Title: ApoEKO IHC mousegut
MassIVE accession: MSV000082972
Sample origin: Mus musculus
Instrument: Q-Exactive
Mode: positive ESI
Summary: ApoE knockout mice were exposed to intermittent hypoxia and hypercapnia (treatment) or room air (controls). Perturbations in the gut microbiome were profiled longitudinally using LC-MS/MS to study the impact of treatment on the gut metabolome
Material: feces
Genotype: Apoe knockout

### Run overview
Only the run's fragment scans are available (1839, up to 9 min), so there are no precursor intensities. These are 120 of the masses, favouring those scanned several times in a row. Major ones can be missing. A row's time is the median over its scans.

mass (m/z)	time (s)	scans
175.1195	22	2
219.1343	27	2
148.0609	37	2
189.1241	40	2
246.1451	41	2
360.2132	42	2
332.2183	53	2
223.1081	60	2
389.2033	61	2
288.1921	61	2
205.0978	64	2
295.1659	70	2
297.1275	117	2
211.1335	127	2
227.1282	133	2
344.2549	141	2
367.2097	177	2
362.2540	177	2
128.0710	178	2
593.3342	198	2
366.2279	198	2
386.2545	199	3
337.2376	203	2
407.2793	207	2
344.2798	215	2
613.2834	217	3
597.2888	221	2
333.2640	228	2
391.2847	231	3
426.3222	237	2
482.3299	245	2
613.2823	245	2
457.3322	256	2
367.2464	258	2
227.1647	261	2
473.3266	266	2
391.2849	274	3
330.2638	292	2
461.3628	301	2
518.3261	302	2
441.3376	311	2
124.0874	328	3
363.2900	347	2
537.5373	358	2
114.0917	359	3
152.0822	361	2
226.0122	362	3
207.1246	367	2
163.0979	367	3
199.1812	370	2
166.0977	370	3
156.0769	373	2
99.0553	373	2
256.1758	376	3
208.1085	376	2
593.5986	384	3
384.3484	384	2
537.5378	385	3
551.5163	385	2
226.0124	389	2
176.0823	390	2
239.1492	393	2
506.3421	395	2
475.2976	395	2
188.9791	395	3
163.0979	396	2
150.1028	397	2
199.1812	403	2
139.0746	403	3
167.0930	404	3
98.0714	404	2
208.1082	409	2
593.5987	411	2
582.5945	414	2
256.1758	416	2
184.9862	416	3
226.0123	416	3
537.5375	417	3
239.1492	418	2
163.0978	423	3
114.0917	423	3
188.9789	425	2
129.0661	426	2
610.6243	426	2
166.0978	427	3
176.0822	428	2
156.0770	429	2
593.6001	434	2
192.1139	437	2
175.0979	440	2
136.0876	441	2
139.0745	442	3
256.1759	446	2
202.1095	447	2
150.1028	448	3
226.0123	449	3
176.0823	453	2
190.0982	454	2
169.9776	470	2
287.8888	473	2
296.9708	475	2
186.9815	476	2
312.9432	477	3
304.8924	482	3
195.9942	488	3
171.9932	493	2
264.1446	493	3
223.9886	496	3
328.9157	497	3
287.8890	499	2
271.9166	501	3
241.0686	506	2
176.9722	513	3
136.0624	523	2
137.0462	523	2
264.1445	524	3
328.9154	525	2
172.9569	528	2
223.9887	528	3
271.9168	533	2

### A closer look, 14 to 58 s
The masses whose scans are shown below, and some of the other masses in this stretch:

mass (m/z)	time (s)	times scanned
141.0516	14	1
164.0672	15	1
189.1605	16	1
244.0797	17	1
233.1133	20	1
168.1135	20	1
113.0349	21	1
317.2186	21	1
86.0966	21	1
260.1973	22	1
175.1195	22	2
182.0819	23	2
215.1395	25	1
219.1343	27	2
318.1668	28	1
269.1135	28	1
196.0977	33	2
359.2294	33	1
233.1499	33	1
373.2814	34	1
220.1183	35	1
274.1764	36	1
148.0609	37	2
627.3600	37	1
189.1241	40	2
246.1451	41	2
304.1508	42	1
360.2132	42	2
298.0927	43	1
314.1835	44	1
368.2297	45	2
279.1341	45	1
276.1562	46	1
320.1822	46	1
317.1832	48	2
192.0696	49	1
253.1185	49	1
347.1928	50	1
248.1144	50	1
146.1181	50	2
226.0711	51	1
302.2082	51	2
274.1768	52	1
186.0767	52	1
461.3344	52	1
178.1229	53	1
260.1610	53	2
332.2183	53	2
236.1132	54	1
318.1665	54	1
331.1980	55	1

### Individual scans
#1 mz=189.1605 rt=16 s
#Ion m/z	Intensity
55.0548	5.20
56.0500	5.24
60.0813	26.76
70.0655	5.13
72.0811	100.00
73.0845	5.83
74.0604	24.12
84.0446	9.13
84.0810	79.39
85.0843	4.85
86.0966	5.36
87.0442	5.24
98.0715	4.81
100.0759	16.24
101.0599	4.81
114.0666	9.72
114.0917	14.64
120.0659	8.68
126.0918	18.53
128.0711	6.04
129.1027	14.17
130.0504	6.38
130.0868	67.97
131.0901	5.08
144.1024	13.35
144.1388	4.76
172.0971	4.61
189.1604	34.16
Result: Ion formula C9H21N2O2+; adduct and structure open.
Fragment ions: m/z 189.1604 C9H21N2O2+ precursor | m/z 144.1388 C8H18NO+ loss of CH3NO | m/z 144.1024 C7H14NO2+ loss of C2H7N | m/z 130.0868 C6H12NO2+ loss of C3H9N | m/z 129.1027 C6H13N2O+ loss of C3H8O | m/z 126.0918 C7H12NO+ | m/z 114.0917 C6H12NO+ loss of C3H9NO | m/z 101.0599 C5H9O2+ loss of C4H12N2 | m/z 100.0759 C5H10NO+ loss of C4H11NO | m/z 87.0442 C4H7O2+ | m/z 86.0966 C5H12N+ | m/z 84.0810 C5H10N+ | m/z 84.0446 C4H6NO+ | m/z 74.0604 C3H8NO+ | m/z 72.0811 C4H10N+ | m/z 70.0655 C4H8N+ | m/z 60.0813 C3H10N+ | m/z 56.0500 C3H6N+ | m/z 55.0548 C4H7+

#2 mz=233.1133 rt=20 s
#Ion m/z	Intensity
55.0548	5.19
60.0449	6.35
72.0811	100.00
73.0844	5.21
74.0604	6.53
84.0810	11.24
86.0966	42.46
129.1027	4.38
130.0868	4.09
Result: C9H17N2O5+; most likely C9H16N2O5 as [M+H]+. No structure assigned. Likely class: Carboxylic acids and derivatives.
Fragment ions: m/z 130.0868 C6H12NO2+ | m/z 129.1027 C6H13N2O+ | m/z 86.0966 C5H12N+ | m/z 84.0810 C5H10N+ | m/z 74.0604 C3H8NO+ | m/z 72.0811 C4H10N+ | m/z 60.0449 C2H6NO+ | m/z 55.0548 C4H7+

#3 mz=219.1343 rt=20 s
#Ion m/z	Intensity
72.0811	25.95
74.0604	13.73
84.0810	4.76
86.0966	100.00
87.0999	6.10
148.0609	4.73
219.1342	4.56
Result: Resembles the [M+H]+ spectrum of Leu-Glu (CC(C)CC(N)C(=O)NC(CCC(=O)O)C(=O)O, m/z 261.1445); the precursor differs by -C2H2O. Ion C9H19N2O4+, neutral C9H18N2O4. The link is tentative.
Fragment ions: m/z 219.1342 C9H19N2O4+ precursor | m/z 148.0609 C5H10NO4+ loss of C4H9N | m/z 86.0966 C5H12N+ | m/z 84.0810 C5H10N+ | m/z 74.0604 C3H8NO+ | m/z 72.0811 C4H10N+

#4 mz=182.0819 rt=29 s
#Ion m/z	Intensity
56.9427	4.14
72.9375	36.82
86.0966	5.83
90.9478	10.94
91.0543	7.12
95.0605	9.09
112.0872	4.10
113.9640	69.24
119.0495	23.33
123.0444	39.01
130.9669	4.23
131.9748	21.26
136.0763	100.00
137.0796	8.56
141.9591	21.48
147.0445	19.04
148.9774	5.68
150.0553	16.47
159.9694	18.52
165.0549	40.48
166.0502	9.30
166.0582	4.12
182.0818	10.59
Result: Ion formula C9H12NO3+; adduct and structure open. Likely class: Carboxylic acids and derivatives. Possibly formed in the source.
Fragment ions: m/z 182.0818 C9H12NO3+ precursor | m/z 166.0502 C8H8NO3+ loss of CH4 | m/z 165.0549 C9H9O3+ loss of NH3 | m/z 150.0553 C8H8NO2+ loss of CH4O | m/z 147.0445 C9H7O2+ loss of H2O + NH3 | m/z 136.0763 C8H10NO+ loss of CH2O2 | m/z 123.0444 C7H7O2+ loss of C2H5NO | m/z 119.0495 C8H7O+ loss of CH5NO2 | m/z 91.0543 C7H7+ loss of C2H5NO3

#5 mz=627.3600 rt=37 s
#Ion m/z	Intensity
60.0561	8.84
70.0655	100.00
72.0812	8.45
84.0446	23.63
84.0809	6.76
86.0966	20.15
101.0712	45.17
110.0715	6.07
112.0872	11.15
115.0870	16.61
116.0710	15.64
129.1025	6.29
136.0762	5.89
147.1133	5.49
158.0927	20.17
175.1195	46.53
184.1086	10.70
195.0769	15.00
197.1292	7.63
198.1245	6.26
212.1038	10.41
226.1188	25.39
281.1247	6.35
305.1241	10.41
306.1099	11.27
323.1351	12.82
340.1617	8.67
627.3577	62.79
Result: C26H47N10O8+; most likely C26H46N10O8 as [M+H]+. No structure assigned.
Fragment ions: m/z 627.3577 C26H47N10O8+ precursor | m/z 340.1617 C14H22N5O5+ | m/z 323.1351 C14H19N4O5+ | m/z 226.1188 C10H16N3O3+ | m/z 212.1038 C9H14N3O3+ | m/z 198.1245 C9H16N3O2+ | m/z 197.1292 C10H17N2O2+ | m/z 195.0769 C9H11N2O3+ | m/z 184.1086 C8H14N3O2+ | m/z 175.1195 C6H15N4O2+ | m/z 158.0927 C6H12N3O2+ | m/z 147.1133 C6H15N2O2+ | m/z 136.0762 C8H10NO+ | m/z 129.1025 C6H13N2O+ | m/z 116.0710 C5H10NO2+ | m/z 115.0870 C5H11N2O+ | m/z 112.0872 C5H10N3+ | m/z 110.0715 C5H8N3+ | m/z 101.0712 C4H9N2O+ | m/z 86.0966 C5H12N+ | m/z 84.0809 C5H10N+ | m/z 84.0446 C4H6NO+ | m/z 72.0812 C4H10N+ | m/z 70.0655 C4H8N+

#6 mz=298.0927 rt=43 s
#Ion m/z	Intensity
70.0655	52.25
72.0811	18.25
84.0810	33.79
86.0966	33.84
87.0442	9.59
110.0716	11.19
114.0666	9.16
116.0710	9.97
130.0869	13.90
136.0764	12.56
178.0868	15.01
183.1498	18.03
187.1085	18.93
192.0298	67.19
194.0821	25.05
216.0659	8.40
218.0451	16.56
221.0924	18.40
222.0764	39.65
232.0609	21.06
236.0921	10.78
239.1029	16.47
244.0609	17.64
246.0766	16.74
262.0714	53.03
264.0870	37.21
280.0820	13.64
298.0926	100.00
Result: Ion formula probably C13H16NO7+.
Fragment ions: m/z 298.0926 C13H16NO7+ precursor | m/z 280.0820 C13H14NO6+ loss of H2O | m/z 262.0714 C13H12NO5+ loss of 2 H2O | m/z 244.0609 C13H10NO4+ loss of 3 H2O | m/z 236.0921 C12H14NO4+ loss of CH2O3 | m/z 232.0609 C12H10NO4+ | m/z 222.0764 C11H12NO4+ loss of C2H4O3 | m/z 218.0451 C11H8NO4+ | m/z 216.0659 C12H10NO3+ | m/z 194.0821 C10H12NO3+ | m/z 192.0298 C9H6NO4+ | m/z 178.0868 C10H12NO2+ | m/z 136.0764 C8H10NO+ | m/z 130.0869 C6H12NO2+ | m/z 116.0710 C5H10NO2+ | m/z 87.0442 C4H7O2+ | m/z 86.0966 C5H12N+ | m/z 84.0810 C5H10N+ | m/z 72.0811 C4H10N+ | m/z 70.0655 C4H8N+

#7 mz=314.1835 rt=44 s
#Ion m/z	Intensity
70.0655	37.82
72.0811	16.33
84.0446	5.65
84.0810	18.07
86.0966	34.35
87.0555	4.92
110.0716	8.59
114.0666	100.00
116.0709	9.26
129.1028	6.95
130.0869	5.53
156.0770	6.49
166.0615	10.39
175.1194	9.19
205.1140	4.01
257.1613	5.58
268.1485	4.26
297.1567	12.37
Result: Precursor loses NH3 to 297.1567. Ranked ion formulas (unconfirmed): C13H24N5O4+ 0.72. If right, neutral C13H23N5O4, [M+H]+. Assuming C13H24N5O4+: assigned product ions: 297.1567 C13H21N4O4+, 257.1613 C11H21N4O3+, 175.1194 C6H15N4O2+, 166.0615 C7H8N3O2+, 156.0770 C6H10N3O2+, 130.0869 C6H12NO2+, 129.1028 C6H13N2O+, 114.0666 C4H8N3O+, 110.0716 C5H8N3+, 87.0555 C3H7N2O+, 86.0966 C5H12N+, 84.0810 C5H10N+, 84.0446 C4H6NO+, 72.0811 C4H10N+, 70.0655 C4H8N+.

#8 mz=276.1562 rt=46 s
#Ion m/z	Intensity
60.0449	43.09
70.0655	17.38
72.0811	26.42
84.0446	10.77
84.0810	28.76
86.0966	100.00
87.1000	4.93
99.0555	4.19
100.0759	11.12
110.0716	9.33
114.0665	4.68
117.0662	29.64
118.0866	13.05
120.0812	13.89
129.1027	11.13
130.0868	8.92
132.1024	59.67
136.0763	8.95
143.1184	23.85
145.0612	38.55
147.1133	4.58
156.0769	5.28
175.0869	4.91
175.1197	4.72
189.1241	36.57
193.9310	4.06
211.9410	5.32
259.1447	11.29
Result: C11H22N3O5+; most likely C11H21N3O5 as [M+H]+. No structure assigned. Likely class: Carboxylic acids and derivatives.
Fragment ions: m/z 189.1241 C8H17N2O3+ loss of C3H5NO2 | m/z 175.0869 C10H11N2O+ | m/z 156.0769 C6H10N3O2+ | m/z 147.1133 C6H15N2O2+ | m/z 145.0612 C5H9N2O3+ | m/z 143.1184 C7H15N2O+ | m/z 136.0763 C8H10NO+ | m/z 132.1024 C6H14NO2+ | m/z 130.0868 C6H12NO2+ | m/z 129.1027 C6H13N2O+ | m/z 120.0812 C8H10N+ | m/z 118.0866 C5H12NO2+ | m/z 117.0662 C4H9N2O2+ | m/z 114.0665 C4H8N3O+ | m/z 110.0716 C5H8N3+ | m/z 100.0759 C5H10NO+ | m/z 99.0555 C4H7N2O+ | m/z 86.0966 C5H12N+ | m/z 84.0810 C5H10N+ | m/z 84.0446 C4H6NO+ | m/z 72.0811 C4H10N+ | m/z 70.0655 C4H8N+ | m/z 60.0449 C2H6NO+
Candidates for C11H21N3O5 [M+H]+, with the chance of each: 0.11 Ser-Gly-Ile, CCC(C)C(NC(=O)CNC(=O)C(N)CO)C(=O)O | 0.89 something else

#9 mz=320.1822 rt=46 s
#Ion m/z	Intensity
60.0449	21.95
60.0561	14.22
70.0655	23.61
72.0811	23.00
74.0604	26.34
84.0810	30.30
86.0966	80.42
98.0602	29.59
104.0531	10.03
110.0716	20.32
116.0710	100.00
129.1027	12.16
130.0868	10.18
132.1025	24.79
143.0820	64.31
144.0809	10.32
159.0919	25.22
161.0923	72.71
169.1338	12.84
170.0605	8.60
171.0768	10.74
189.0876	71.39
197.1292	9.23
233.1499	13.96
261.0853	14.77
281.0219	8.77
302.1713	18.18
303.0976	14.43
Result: C13H26N3O6+; most likely C13H25N3O6 as [M+H]+. No structure assigned. Likely class: Carboxylic acids and derivatives.
Fragment ions: m/z 302.1713 C13H24N3O5+ loss of H2O | m/z 233.1499 C10H21N2O4+ loss of C3H5NO2 | m/z 197.1292 C10H17N2O2+ | m/z 189.0876 C7H13N2O4+ | m/z 171.0768 C7H11N2O3+ | m/z 170.0605 C11H8NO+ | m/z 169.1338 C9H17N2O+ | m/z 161.0923 C6H13N2O3+ | m/z 159.0919 C10H11N2+ | m/z 144.0809 C10H10N+ | m/z 143.0820 C6H11N2O2+ | m/z 132.1025 C6H14NO2+ | m/z 130.0868 C6H12NO2+ | m/z 129.1027 C6H13N2O+ | m/z 116.0710 C5H10NO2+ | m/z 110.0716 C5H8N3+ | m/z 98.0602 C5H8NO+ | m/z 86.0966 C5H12N+ | m/z 84.0810 C5H10N+ | m/z 74.0604 C3H8NO+ | m/z 72.0811 C4H10N+ | m/z 70.0655 C4H8N+ | m/z 60.0449 C2H6NO+
Candidates for C13H25N3O6 [M+H]+, with the chance of each: 0.11 Ser-Thr-Ile, CCC(C)C(NC(=O)C(NC(=O)C(N)CO)C(C)O)C(=O)O | 0.09 Ser-Thr-Leu, CC(C)CC(NC(=O)C(NC(=O)C(N)CO)C(C)O)C(=O)O | 0.80 something else

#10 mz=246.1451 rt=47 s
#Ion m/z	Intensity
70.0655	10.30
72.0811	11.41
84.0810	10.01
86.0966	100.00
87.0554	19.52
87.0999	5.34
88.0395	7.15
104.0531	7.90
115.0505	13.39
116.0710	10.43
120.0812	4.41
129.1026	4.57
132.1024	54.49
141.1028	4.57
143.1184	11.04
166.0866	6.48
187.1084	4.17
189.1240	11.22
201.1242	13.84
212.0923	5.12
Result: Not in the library, but it fragments like aspartylleucine (CC(C)CC(NC(=O)C(N)CC(=O)O)C(=O)O) offset by -0.9840 = +HN -O. Ion C10H20N3O4+, neutral C10H19N3O4. Probably O replaced by NH (such as acid to amide); the site is not known. Treat the relationship as a lead only.
Fragment ions: m/z 201.1242 C9H17N2O3+ loss of CH3NO | m/z 189.1240 C8H17N2O3+ loss of C2H3NO | m/z 187.1084 C8H15N2O3+ loss of C2H5NO | m/z 166.0866 C9H12NO2+ | m/z 143.1184 C7H15N2O+ | m/z 141.1028 C7H13N2O+ | m/z 132.1024 C6H14NO2+ | m/z 129.1026 C6H13N2O+ | m/z 120.0812 C8H10N+ | m/z 116.0710 C5H10NO2+ | m/z 115.0505 C4H7N2O2+ | m/z 88.0395 C3H6NO2+ | m/z 87.0554 C3H7N2O+ | m/z 86.0966 C5H12N+ | m/z 84.0810 C5H10N+ | m/z 72.0811 C4H10N+ | m/z 70.0655 C4H8N+

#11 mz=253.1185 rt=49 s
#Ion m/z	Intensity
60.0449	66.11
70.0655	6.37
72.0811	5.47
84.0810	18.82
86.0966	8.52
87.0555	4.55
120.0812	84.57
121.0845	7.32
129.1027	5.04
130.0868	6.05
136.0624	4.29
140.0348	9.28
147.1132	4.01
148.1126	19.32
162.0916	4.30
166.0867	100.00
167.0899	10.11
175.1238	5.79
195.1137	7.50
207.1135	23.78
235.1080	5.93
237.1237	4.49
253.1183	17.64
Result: Ser-phe, C12H16N2O4, [M+H]+, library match (level 2). SMILES C(Cc1ccccc1)(NC(=O)C(N)CO)C(=O)O.
Fragment ions: m/z 253.1183 C12H17N2O4+ precursor | m/z 235.1080 C12H15N2O3+ loss of H2O | m/z 207.1135 C11H15N2O2+ loss of CH2O2 | m/z 195.1137 C10H15N2O2+ loss of C2H2O2 | m/z 166.0867 C9H12NO2+ (piece *NC(Cc1ccccc1)C(=O)O) | m/z 162.0916 C10H12NO+ loss of C2H5NO3 | m/z 130.0868 C6H12NO2+ | m/z 129.1027 C6H13N2O+ | m/z 120.0812 C8H10N+ phenylalanine immonium | m/z 87.0555 C3H7N2O+ | m/z 86.0966 C5H12N+ | m/z 84.0810 C5H10N+ | m/z 72.0811 C4H10N+ | m/z 70.0655 C4H8N+ | m/z 60.0449 C2H6NO+

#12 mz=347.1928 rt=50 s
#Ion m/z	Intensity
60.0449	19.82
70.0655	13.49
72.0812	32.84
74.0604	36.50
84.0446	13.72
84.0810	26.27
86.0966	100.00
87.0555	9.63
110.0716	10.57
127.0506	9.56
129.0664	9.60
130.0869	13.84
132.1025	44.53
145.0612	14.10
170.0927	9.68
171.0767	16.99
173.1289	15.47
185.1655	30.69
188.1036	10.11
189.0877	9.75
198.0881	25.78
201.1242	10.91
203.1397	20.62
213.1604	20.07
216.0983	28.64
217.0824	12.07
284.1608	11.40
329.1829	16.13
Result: C14H27N4O6+; most likely C14H26N4O6 as [M+H]+. No structure assigned.
Fragment ions: m/z 329.1829 C14H25N4O5+ loss of H2O | m/z 284.1608 C13H22N3O4+ loss of CH5NO2 | m/z 217.0824 C8H13N2O5+ | m/z 216.0983 C8H14N3O4+ | m/z 213.1604 C11H21N2O2+ | m/z 203.1397 C9H19N2O3+ | m/z 201.1242 C9H17N2O3+ | m/z 198.0881 C8H12N3O3+ | m/z 189.0877 C7H13N2O4+ | m/z 188.1036 C7H14N3O3+ | m/z 185.1655 C10H21N2O+ | m/z 173.1289 C8H17N2O2+ | m/z 171.0767 C7H11N2O3+ | m/z 170.0927 C7H12N3O2+ | m/z 145.0612 C5H9N2O3+ | m/z 132.1025 C6H14NO2+ | m/z 130.0869 C6H12NO2+ | m/z 129.0664 C5H9N2O2+ | m/z 127.0506 C5H7N2O2+ | m/z 110.0716 C5H8N3+ | m/z 87.0555 C3H7N2O+ | m/z 86.0966 C5H12N+ | m/z 84.0810 C5H10N+ | m/z 84.0446 C4H6NO+ | m/z 74.0604 C3H8NO+ | m/z 72.0812 C4H10N+ | m/z 70.0655 C4H8N+ | m/z 60.0449 C2H6NO+

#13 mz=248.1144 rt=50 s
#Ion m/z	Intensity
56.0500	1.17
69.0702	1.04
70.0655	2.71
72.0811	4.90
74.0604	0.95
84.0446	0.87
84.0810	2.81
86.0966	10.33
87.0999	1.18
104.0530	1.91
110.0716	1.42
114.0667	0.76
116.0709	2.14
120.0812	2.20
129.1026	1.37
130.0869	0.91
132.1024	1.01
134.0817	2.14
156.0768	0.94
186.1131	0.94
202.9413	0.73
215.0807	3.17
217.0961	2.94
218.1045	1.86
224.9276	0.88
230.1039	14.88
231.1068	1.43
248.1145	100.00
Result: C11H14N5O2+; most likely C11H13N5O2 as [M+H]+. No structure assigned.
Fragment ions: m/z 248.1145 C11H14N5O2+ precursor | m/z 230.1039 C11H12N5O+ loss of H2O | m/z 218.1045 C10H12N5O+ loss of CH2O | m/z 217.0961 C10H11N5O+• | m/z 215.0807 C10H9N5O+• | m/z 156.0768 C6H10N3O2+ loss of C5H4N2 | m/z 120.0812 C8H10N+ | m/z 116.0709 C5H10NO2+ | m/z 114.0667 C4H8N3O+ | m/z 110.0716 C5H8N3+ | m/z 84.0810 C5H10N+ | m/z 84.0446 C4H6NO+ | m/z 74.0604 C3H8NO+ | m/z 72.0811 C4H10N+ | m/z 70.0655 C4H8N+ | m/z 69.0702 C5H9+ | m/z 56.0500 C3H6N+

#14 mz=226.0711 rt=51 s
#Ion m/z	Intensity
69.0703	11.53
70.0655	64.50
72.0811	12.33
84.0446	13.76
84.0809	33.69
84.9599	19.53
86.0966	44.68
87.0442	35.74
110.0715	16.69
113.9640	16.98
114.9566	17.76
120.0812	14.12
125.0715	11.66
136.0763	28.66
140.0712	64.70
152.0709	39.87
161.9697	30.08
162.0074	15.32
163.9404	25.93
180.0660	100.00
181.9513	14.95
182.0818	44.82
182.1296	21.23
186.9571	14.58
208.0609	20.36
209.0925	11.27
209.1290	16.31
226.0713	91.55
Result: Ion formula probably C10H12NO5+.
Fragment ions: m/z 226.0713 C10H12NO5+ precursor | m/z 208.0609 C10H10NO4+ loss of H2O | m/z 182.0818 C9H12NO3+ loss of CO2 | m/z 180.0660 C9H10NO3+ loss of CH2O2 | m/z 152.0709 C8H10NO2+ loss of C2H2O3 | m/z 140.0712 C7H10NO2+ loss of C3H2O3 | m/z 136.0763 C8H10NO+ loss of C2H2O4 | m/z 120.0812 C8H10N+ | m/z 87.0442 C4H7O2+ | m/z 84.0446 C4H6NO+ | m/z 70.0655 C4H8N+ | m/z 69.0703 C5H9+

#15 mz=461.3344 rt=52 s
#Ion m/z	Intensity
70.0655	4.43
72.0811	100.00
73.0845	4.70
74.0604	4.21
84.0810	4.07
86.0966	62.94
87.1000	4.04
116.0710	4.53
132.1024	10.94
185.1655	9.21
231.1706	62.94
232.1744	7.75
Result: Ion formula C22H45N4O6+; adduct and structure open.
Fragment ions: m/z 231.1706 C11H23N2O3+ | m/z 185.1655 C10H21N2O+ | m/z 132.1024 C6H14NO2+ | m/z 116.0710 C5H10NO2+ | m/z 86.0966 C5H12N+ | m/z 84.0810 C5H10N+ | m/z 74.0604 C3H8NO+ | m/z 72.0811 C4H10N+ | m/z 70.0655 C4H8N+

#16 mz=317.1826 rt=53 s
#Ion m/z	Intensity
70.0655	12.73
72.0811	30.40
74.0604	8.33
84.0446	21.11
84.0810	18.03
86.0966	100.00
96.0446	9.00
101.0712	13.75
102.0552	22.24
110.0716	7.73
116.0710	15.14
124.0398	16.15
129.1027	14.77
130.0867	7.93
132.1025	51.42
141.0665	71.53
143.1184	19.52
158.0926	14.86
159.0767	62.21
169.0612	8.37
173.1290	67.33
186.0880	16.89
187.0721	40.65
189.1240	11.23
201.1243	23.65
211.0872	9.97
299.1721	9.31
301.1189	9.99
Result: C13H25N4O5+; most likely C13H24N4O5 as [M+H]+. No structure assigned.
Fragment ions: m/z 299.1721 C13H23N4O4+ loss of H2O | m/z 201.1243 C9H17N2O3+ | m/z 189.1240 C8H17N2O3+ | m/z 187.0721 C7H11N2O4+ | m/z 186.0880 C7H12N3O3+ | m/z 173.1290 C8H17N2O2+ | m/z 169.0612 C7H9N2O3+ | m/z 159.0767 C6H11N2O3+ | m/z 158.0926 C6H12N3O2+ | m/z 143.1184 C7H15N2O+ | m/z 141.0665 C6H9N2O2+ | m/z 132.1025 C6H14NO2+ | m/z 130.0867 C6H12NO2+ | m/z 129.1027 C6H13N2O+ | m/z 124.0398 C6H6NO2+ | m/z 116.0710 C5H10NO2+ | m/z 110.0716 C5H8N3+ | m/z 102.0552 C4H8NO2+ | m/z 101.0712 C4H9N2O+ | m/z 96.0446 C5H6NO+ | m/z 86.0966 C5H12N+ | m/z 84.0810 C5H10N+ | m/z 84.0446 C4H6NO+ | m/z 74.0604 C3H8NO+ | m/z 72.0811 C4H10N+ | m/z 70.0655 C4H8N+
Candidates for C13H24N4O5 [M+H]+, with the chance of each: 0.05 Gln-Gly-Leu, CC(C)CC(NC(=O)CNC(=O)C(N)CCC(N)=O)C(=O)O | 0.05 Gln-Gly-Ile, CCC(C)C(NC(=O)CNC(=O)C(N)CCC(N)=O)C(=O)O | 0.90 something else

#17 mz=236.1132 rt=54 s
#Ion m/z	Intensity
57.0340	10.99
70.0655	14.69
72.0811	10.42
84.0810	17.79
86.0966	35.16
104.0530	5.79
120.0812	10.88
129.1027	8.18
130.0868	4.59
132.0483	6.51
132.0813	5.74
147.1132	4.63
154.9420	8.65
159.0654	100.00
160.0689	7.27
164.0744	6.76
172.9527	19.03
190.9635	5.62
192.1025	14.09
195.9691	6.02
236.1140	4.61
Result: Ion formula C9H18NO6+; adduct and structure open.
Fragment ions: m/z 236.1140 C9H18NO6+ precursor | m/z 159.0654 C7H11O4+ loss of C2H7NO2 | m/z 57.0340 C3H5O+

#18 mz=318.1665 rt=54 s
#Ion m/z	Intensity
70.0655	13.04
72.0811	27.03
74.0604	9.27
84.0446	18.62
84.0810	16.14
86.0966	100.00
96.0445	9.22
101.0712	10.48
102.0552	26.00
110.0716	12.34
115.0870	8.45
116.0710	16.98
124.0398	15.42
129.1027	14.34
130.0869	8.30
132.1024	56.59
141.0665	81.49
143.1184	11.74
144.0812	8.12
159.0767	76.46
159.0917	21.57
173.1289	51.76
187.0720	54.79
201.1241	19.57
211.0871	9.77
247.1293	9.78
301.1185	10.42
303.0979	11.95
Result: C13H24N3O6+; most likely C13H23N3O6 as [M+H]+. No structure assigned.
Fragment ions: m/z 247.1293 C10H19N2O5+ loss of C3H5NO | m/z 201.1241 C9H17N2O3+ | m/z 187.0720 C7H11N2O4+ | m/z 173.1289 C8H17N2O2+ | m/z 159.0917 C10H11N2+ | m/z 159.0767 C6H11N2O3+ | m/z 144.0812 C10H10N+ | m/z 143.1184 C7H15N2O+ | m/z 141.0665 C6H9N2O2+ | m/z 132.1024 C6H14NO2+ | m/z 130.0869 C6H12NO2+ | m/z 129.1027 C6H13N2O+ | m/z 124.0398 C6H6NO2+ | m/z 116.0710 C5H10NO2+ | m/z 115.0870 C5H11N2O+ | m/z 110.0716 C5H8N3+ | m/z 102.0552 C4H8NO2+ | m/z 101.0712 C4H9N2O+ | m/z 96.0445 C5H6NO+ | m/z 86.0966 C5H12N+ | m/z 84.0810 C5H10N+ | m/z 84.0446 C4H6NO+ | m/z 74.0604 C3H8NO+ | m/z 72.0811 C4H10N+ | m/z 70.0655 C4H8N+

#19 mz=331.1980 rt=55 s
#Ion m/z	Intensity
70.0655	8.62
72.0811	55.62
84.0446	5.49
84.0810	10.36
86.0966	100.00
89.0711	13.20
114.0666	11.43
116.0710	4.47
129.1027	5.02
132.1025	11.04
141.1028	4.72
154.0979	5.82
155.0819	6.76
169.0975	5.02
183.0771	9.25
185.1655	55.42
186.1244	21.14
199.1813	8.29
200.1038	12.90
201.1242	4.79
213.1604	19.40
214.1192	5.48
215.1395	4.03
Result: C14H27N4O5+; most likely C14H26N4O5 as [M+H]+. No structure assigned.
Fragment ions: m/z 215.1395 C10H19N2O3+ | m/z 214.1192 C9H16N3O3+ | m/z 213.1604 C11H21N2O2+ | m/z 201.1242 C9H17N2O3+ | m/z 200.1038 C8H14N3O3+ | m/z 199.1813 C11H23N2O+ | m/z 186.1244 C8H16N3O2+ | m/z 185.1655 C10H21N2O+ | m/z 183.0771 C8H11N2O3+ | m/z 169.0975 C8H13N2O2+ | m/z 155.0819 C7H11N2O2+ | m/z 154.0979 C7H12N3O+ | m/z 141.1028 C7H13N2O+ | m/z 132.1025 C6H14NO2+ | m/z 129.1027 C6H13N2O+ | m/z 116.0710 C5H10NO2+ | m/z 114.0666 C4H8N3O+ | m/z 89.0711 C3H9N2O+ | m/z 86.0966 C5H12N+ | m/z 84.0810 C5H10N+ | m/z 84.0446 C4H6NO+ | m/z 72.0811 C4H10N+ | m/z 70.0655 C4H8N+
Candidates for C14H26N4O5 [M+H]+, with the chance of each: 0.07 Ala-Gln-Ile, CCC(C)C(NC(=O)C(CCC(N)=O)NC(=O)C(C)N)C(=O)O | 0.05 Ala-Gln-Leu, CC(C)CC(NC(=O)C(CCC(N)=O)NC(=O)C(C)N)C(=O)O | 0.88 something else

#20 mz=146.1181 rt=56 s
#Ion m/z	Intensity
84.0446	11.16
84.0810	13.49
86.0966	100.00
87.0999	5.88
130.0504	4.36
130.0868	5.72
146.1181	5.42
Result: Ion formula C7H16NO2+; adduct and structure open.
Fragment ions: m/z 146.1181 C7H16NO2+ precursor | m/z 130.0868 C6H12NO2+ loss of CH4 | m/z 86.0966 C5H12N+ loss of C2H4O2 | m/z 84.0810 C5H10N+ loss of C2H6O2 | m/z 84.0446 C4H6NO+

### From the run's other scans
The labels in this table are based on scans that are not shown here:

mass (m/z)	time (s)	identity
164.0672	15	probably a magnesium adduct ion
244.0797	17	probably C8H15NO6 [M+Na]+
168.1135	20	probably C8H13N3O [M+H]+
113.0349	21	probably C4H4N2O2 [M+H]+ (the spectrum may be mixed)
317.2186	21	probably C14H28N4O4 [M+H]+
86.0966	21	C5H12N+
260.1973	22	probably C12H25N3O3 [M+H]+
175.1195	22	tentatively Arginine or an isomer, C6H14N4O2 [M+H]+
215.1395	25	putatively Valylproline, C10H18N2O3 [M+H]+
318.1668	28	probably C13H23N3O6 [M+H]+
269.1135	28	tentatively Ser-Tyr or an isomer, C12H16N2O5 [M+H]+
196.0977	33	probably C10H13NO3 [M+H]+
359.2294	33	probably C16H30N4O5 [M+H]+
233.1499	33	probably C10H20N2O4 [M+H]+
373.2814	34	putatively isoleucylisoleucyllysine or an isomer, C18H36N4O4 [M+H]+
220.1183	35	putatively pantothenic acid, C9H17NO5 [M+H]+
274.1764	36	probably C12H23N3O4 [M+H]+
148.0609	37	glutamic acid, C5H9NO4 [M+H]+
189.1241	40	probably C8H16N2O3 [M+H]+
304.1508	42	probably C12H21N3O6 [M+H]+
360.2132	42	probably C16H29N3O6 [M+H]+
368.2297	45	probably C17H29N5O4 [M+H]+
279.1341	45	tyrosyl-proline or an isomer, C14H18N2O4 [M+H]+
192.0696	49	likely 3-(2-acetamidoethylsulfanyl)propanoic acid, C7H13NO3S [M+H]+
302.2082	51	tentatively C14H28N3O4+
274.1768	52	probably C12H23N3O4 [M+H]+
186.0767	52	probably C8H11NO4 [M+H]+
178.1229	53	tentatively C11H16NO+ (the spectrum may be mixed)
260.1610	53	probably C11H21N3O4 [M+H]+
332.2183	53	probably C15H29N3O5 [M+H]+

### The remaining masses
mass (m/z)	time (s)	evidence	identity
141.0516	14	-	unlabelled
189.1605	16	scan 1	C9H21N2O2+
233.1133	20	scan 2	probably C9H16N2O5 [M+H]+
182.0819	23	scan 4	C9H12NO3+
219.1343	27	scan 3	probably C9H18N2O4 [M+H]+
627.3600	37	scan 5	probably C26H46N10O8 [M+H]+
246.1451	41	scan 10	C10H20N3O4+
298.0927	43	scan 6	tentatively C13H16NO7+
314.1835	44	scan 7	unlabelled
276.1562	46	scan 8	probably C11H21N3O5 [M+H]+
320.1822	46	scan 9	probably C13H25N3O6 [M+H]+
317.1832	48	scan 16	probably C13H24N4O5 [M+H]+
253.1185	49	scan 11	putatively Ser-phe, C12H16N2O4 [M+H]+
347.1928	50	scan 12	probably C14H26N4O6 [M+H]+
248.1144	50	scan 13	probably C11H13N5O2 [M+H]+
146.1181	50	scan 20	C7H16NO2+
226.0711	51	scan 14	tentatively C10H12NO5+
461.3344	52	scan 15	C22H45N4O6+
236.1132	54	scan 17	C9H18NO6+
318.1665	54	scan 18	probably C13H23N3O6 [M+H]+
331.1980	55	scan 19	probably C14H26N4O5 [M+H]+